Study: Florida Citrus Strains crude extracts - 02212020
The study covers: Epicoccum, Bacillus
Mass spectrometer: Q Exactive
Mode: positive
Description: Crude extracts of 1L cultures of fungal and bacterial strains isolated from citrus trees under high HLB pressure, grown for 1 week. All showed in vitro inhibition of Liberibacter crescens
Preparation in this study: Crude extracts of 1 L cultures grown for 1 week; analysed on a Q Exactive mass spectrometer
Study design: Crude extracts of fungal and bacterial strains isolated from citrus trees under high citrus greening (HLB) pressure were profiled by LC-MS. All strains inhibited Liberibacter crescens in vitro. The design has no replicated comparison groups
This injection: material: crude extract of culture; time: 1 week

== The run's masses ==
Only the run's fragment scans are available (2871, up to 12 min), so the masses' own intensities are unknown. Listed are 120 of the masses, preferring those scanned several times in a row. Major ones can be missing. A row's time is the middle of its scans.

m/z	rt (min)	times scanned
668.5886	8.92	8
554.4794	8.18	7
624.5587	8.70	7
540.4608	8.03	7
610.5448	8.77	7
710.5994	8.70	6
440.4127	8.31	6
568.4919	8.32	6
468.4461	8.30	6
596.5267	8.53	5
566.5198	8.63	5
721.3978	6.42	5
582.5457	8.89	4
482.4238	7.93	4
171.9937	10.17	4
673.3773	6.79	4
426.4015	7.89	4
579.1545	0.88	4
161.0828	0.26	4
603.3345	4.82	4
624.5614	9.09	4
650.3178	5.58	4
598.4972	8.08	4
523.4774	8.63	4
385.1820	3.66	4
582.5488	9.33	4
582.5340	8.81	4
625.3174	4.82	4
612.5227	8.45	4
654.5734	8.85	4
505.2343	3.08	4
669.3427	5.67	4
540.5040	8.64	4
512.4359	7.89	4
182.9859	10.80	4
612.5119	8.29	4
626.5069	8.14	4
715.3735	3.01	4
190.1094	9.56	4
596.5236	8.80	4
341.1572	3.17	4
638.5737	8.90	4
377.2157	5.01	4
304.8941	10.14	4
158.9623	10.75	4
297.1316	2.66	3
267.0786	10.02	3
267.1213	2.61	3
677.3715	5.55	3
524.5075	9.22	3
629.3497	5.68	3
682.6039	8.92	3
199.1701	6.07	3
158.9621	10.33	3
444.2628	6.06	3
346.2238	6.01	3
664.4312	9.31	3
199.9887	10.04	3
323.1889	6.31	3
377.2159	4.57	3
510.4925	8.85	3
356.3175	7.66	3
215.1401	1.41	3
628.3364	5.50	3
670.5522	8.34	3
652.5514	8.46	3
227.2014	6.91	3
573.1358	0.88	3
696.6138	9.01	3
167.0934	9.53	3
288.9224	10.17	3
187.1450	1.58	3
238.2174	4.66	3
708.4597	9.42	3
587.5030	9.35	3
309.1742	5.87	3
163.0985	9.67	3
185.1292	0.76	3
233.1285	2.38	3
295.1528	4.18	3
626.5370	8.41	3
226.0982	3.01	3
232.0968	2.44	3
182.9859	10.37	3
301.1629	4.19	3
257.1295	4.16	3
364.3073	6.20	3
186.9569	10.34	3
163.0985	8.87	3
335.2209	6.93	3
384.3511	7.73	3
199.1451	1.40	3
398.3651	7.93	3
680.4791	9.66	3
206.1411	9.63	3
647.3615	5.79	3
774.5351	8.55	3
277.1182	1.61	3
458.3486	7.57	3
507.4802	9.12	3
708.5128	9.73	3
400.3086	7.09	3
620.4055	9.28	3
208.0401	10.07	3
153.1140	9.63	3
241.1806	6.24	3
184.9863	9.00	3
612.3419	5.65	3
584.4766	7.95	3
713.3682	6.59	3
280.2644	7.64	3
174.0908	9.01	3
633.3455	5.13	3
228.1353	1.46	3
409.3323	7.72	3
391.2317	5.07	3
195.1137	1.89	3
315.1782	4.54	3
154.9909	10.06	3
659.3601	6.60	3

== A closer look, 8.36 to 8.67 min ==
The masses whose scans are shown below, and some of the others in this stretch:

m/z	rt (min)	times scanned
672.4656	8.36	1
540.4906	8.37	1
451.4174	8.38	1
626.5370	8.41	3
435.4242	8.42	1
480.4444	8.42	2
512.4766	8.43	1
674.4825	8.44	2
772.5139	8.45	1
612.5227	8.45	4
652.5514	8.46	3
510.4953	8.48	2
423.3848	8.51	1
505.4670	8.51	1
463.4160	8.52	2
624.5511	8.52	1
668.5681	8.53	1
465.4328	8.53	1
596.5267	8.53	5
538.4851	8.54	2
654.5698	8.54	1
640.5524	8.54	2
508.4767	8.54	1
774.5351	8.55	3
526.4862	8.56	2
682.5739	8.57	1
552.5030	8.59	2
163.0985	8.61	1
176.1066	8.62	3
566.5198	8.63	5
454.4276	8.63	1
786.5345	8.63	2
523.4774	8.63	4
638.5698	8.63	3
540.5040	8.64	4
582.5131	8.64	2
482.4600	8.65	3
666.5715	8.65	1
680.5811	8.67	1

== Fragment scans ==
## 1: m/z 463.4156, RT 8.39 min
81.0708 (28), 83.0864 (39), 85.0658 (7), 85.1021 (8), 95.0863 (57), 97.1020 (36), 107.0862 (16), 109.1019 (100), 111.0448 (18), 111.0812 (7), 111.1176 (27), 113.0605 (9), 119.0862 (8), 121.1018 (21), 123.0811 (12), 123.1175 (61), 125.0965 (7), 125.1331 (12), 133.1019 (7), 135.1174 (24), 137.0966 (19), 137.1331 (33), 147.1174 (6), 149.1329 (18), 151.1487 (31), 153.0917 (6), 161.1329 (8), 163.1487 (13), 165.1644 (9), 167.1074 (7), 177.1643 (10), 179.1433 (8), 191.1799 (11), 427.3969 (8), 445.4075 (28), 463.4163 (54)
Ion formula probably C30H55O3+. Estimated probability 0.88.

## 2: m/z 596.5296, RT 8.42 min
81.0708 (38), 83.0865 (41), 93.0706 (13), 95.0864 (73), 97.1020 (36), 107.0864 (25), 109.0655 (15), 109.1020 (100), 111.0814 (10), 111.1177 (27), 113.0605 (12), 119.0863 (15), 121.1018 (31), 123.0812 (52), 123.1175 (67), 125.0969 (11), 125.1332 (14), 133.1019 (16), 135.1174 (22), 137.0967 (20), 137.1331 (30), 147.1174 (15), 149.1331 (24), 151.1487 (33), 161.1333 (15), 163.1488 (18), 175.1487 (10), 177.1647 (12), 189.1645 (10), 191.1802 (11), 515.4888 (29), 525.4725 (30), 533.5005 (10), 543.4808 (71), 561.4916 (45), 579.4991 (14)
Neutral losses: H2O + NH3 to 561.4916. Ion C36H70NO5+, likely [M+NH4]+ of C36H66O5; structure open. A better scan would help confirm this. Estimated probability 0.79.

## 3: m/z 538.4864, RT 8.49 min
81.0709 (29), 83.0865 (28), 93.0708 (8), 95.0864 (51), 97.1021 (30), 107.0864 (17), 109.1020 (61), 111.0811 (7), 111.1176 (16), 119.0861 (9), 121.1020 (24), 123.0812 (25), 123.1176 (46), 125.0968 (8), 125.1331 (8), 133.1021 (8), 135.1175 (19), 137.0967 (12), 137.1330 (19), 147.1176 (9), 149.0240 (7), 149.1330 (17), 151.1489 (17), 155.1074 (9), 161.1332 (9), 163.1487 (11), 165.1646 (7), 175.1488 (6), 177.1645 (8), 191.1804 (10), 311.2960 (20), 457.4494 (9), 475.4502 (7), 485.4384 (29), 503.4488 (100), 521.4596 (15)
Ion C33H64NO4+, likely [M+NH4]+ of C33H60O4; structure open. Estimated probability 0.99.

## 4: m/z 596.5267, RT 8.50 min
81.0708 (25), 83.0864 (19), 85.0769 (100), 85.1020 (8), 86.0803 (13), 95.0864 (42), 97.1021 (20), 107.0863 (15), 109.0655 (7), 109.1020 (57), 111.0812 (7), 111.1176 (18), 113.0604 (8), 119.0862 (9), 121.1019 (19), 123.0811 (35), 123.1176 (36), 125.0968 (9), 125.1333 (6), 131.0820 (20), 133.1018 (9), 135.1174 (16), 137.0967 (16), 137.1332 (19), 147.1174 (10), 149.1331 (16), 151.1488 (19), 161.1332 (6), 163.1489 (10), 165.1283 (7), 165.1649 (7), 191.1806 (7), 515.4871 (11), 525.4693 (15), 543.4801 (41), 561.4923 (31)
Ion C36H70NO5+, likely [M+NH4]+ of C36H66O5; structure open. Estimated probability 0.98.

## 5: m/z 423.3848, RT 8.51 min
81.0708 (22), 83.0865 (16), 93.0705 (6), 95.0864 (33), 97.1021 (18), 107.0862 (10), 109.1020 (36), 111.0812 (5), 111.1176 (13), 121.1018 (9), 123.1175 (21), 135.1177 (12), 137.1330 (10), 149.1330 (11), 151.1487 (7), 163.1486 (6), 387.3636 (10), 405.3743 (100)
Ion formula probably C27H51O3+. Estimated probability 0.81.

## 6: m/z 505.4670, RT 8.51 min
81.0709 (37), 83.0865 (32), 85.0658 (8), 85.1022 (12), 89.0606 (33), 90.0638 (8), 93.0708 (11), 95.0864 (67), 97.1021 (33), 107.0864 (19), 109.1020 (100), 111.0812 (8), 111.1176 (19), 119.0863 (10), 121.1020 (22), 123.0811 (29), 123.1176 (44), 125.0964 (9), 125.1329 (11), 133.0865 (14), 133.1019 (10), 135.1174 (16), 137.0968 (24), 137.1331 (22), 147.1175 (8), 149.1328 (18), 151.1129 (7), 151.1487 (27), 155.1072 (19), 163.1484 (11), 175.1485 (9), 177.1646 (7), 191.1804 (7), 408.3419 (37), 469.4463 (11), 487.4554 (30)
Neutral losses: 2 H2O to 469.4463. Small ions: 123.1176 C9H15+, 109.1020 C8H13+, 95.0864 C7H11+, 89.0606 C4H9O2+, 81.0709 C6H9+. Formula: undetermined. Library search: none.

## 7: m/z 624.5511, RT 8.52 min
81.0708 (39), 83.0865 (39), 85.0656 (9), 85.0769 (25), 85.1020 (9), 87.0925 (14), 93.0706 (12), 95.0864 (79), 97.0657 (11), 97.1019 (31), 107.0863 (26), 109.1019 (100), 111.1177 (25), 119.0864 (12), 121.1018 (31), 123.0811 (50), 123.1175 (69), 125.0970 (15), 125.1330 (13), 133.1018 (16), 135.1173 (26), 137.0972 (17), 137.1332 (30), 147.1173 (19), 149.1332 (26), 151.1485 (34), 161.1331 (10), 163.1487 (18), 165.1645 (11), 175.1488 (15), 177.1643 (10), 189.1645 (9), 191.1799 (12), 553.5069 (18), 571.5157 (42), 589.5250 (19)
Small ions: 123.1175 C9H15+, 123.0811 C8H11O+, 109.1019 C8H13+, 95.0864 C7H11+, 83.0865 C6H11+. Formula: undetermined. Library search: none.

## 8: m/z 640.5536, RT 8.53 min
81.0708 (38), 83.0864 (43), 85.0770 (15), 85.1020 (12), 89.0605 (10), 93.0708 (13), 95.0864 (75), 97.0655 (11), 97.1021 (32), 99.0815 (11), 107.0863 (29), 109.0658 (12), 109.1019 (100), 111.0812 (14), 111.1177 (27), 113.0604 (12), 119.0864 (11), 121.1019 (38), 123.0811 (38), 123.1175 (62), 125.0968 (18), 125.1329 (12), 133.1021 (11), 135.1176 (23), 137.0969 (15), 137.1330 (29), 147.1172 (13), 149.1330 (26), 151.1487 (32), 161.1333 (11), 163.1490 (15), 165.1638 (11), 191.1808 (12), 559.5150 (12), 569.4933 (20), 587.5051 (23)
Ion C38H74NO6+, likely [M+NH4]+ of C38H70O6; structure open. Estimated probability 0.98.

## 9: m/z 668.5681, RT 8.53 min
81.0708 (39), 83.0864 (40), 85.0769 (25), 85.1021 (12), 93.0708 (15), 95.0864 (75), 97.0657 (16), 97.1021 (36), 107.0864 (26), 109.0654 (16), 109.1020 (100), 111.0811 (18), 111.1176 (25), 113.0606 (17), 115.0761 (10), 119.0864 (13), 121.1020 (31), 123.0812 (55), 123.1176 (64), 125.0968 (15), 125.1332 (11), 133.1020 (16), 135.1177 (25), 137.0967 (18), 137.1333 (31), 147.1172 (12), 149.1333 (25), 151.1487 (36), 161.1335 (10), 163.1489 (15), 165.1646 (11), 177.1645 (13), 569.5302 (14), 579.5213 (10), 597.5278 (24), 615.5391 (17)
Small ions: 123.1176 C9H15+, 123.0812 C8H11O+, 109.1020 C8H13+, 95.0864 C7H11+, 83.0864 C6H11+. Formula: undetermined. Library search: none.

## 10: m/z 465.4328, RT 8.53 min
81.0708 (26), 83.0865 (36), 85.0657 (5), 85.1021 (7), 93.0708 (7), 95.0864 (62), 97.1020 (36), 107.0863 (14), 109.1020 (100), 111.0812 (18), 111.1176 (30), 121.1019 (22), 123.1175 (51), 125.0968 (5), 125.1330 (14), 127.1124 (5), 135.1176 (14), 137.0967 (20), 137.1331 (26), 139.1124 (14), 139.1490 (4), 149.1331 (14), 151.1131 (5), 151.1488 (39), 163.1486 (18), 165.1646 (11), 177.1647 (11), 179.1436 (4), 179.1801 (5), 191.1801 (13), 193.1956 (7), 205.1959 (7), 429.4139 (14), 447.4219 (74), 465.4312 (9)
Composition C30H57O3+; not identified further. Estimated probability 0.97.

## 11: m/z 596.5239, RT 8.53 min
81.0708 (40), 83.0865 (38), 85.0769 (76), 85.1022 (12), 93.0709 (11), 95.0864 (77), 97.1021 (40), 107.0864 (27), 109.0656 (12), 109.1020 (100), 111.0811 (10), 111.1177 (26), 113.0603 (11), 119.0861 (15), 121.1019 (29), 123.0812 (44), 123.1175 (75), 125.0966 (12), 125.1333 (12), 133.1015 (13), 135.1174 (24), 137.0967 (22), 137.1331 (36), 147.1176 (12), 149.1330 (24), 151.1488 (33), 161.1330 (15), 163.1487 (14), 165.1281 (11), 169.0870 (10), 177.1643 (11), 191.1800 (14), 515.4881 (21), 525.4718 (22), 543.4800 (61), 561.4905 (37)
Ion C36H70NO5+, likely [M+NH4]+ of C36H66O5; structure open. Estimated probability 0.98.

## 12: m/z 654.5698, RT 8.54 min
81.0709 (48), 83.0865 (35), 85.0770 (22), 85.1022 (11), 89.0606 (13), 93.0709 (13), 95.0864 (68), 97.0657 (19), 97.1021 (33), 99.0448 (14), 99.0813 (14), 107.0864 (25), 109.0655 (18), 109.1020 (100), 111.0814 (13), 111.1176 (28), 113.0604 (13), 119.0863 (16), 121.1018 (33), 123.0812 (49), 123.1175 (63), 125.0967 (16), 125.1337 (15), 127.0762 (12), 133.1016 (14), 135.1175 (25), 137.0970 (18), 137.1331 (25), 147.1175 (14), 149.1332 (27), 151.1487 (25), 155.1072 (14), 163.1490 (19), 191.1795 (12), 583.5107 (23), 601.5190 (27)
Ion C39H76NO6+, likely [M+NH4]+ of C39H72O6; structure open. Estimated probability 0.99.

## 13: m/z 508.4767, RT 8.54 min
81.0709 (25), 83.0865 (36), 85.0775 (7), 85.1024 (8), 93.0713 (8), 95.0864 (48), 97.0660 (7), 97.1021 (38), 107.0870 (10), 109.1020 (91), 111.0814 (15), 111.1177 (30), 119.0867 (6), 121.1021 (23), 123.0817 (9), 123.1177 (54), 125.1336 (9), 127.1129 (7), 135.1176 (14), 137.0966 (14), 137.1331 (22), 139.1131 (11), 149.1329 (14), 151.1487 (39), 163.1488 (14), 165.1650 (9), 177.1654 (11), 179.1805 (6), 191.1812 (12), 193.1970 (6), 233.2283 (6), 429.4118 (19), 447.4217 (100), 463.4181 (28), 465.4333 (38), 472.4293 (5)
Neutral losses: C2H7N to 463.4181. Ion formula probably C32H62NO3+. Another ion of the same compound would help confirm this. Estimated probability 0.79.

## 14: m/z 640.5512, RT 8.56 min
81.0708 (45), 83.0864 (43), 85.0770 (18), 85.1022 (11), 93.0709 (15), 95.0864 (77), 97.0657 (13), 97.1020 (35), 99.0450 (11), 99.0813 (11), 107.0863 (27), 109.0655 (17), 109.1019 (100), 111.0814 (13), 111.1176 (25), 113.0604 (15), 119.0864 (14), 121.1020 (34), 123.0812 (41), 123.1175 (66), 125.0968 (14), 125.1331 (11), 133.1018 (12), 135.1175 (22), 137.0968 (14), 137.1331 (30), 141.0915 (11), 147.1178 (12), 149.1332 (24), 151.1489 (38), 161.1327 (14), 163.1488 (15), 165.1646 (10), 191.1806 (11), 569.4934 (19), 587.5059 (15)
Ion C38H74NO6+, likely [M+NH4]+ of C38H70O6; structure open. Estimated probability 0.98.

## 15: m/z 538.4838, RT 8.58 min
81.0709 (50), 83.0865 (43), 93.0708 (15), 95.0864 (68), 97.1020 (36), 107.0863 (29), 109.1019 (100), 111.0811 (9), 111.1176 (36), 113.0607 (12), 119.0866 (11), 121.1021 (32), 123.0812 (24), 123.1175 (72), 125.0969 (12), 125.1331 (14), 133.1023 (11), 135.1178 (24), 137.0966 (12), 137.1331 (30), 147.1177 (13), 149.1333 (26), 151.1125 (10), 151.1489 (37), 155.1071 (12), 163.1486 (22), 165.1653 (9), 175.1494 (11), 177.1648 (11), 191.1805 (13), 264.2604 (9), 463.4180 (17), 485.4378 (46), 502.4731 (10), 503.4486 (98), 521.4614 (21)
Ion C33H64NO4+, likely [M+NH4]+ of C33H60O4; structure open. Estimated probability 1.00.

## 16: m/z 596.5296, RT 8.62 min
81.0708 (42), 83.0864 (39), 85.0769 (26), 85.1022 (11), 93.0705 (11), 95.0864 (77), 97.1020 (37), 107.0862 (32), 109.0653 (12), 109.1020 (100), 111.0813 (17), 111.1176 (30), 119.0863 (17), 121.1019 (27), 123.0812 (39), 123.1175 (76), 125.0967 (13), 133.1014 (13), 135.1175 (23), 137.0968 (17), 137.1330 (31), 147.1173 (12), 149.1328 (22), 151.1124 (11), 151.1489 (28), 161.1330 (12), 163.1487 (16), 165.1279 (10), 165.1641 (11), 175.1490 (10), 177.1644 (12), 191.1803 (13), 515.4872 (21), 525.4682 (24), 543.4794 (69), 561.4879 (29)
Ion C36H70NO5+, likely [M+NH4]+ of C36H66O5; structure open. A better scan would help confirm this. Estimated probability 0.90.

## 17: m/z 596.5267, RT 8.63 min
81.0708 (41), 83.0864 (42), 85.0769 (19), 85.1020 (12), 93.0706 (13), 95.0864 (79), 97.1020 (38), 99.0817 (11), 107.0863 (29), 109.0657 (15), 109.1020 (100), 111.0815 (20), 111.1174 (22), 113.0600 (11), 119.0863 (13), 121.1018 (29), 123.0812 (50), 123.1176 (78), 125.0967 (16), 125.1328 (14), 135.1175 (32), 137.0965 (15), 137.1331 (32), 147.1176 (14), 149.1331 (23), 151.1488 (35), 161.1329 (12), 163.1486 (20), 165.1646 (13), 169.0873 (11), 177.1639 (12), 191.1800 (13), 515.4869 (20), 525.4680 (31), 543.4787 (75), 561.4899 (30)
Ion C36H70NO5+, likely [M+NH4]+ of C36H66O5; structure open. Estimated probability 0.98.

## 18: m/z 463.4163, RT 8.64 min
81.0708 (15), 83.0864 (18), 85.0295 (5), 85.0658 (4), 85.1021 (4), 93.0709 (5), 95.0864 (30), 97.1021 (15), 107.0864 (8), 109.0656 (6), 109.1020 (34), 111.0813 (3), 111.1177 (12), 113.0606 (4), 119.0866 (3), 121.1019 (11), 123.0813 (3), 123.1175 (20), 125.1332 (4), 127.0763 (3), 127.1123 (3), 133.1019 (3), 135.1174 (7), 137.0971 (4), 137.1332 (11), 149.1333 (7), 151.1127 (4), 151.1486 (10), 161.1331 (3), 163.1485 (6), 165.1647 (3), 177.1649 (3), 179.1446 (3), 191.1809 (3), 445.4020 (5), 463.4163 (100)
Ion formula probably C30H55O3+. Estimated probability 0.88.

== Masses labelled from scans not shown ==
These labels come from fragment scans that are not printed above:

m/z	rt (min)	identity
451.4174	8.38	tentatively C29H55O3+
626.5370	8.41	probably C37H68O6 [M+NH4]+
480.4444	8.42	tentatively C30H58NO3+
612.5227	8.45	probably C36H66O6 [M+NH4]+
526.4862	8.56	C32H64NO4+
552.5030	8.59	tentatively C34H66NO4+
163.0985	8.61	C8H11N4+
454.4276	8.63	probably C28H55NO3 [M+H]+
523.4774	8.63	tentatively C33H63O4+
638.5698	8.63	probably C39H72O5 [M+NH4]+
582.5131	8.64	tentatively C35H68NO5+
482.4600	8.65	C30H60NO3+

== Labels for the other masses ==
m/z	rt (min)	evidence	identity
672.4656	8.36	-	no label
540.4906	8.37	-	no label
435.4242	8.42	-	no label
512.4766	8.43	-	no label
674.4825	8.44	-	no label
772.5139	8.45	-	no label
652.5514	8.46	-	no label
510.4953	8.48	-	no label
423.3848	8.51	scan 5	tentatively C27H51O3+
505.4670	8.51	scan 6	no label
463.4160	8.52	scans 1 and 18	tentatively C30H55O3+
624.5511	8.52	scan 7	no label
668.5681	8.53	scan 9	no label
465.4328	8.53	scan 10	C30H57O3+
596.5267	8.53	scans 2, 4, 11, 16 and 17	probably C36H66O5 [M+NH4]+
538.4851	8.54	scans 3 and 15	probably C33H60O4 [M+NH4]+
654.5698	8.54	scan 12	probably C39H72O6 [M+NH4]+
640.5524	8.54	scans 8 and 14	probably C38H70O6 [M+NH4]+
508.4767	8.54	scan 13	tentatively C32H62NO3+
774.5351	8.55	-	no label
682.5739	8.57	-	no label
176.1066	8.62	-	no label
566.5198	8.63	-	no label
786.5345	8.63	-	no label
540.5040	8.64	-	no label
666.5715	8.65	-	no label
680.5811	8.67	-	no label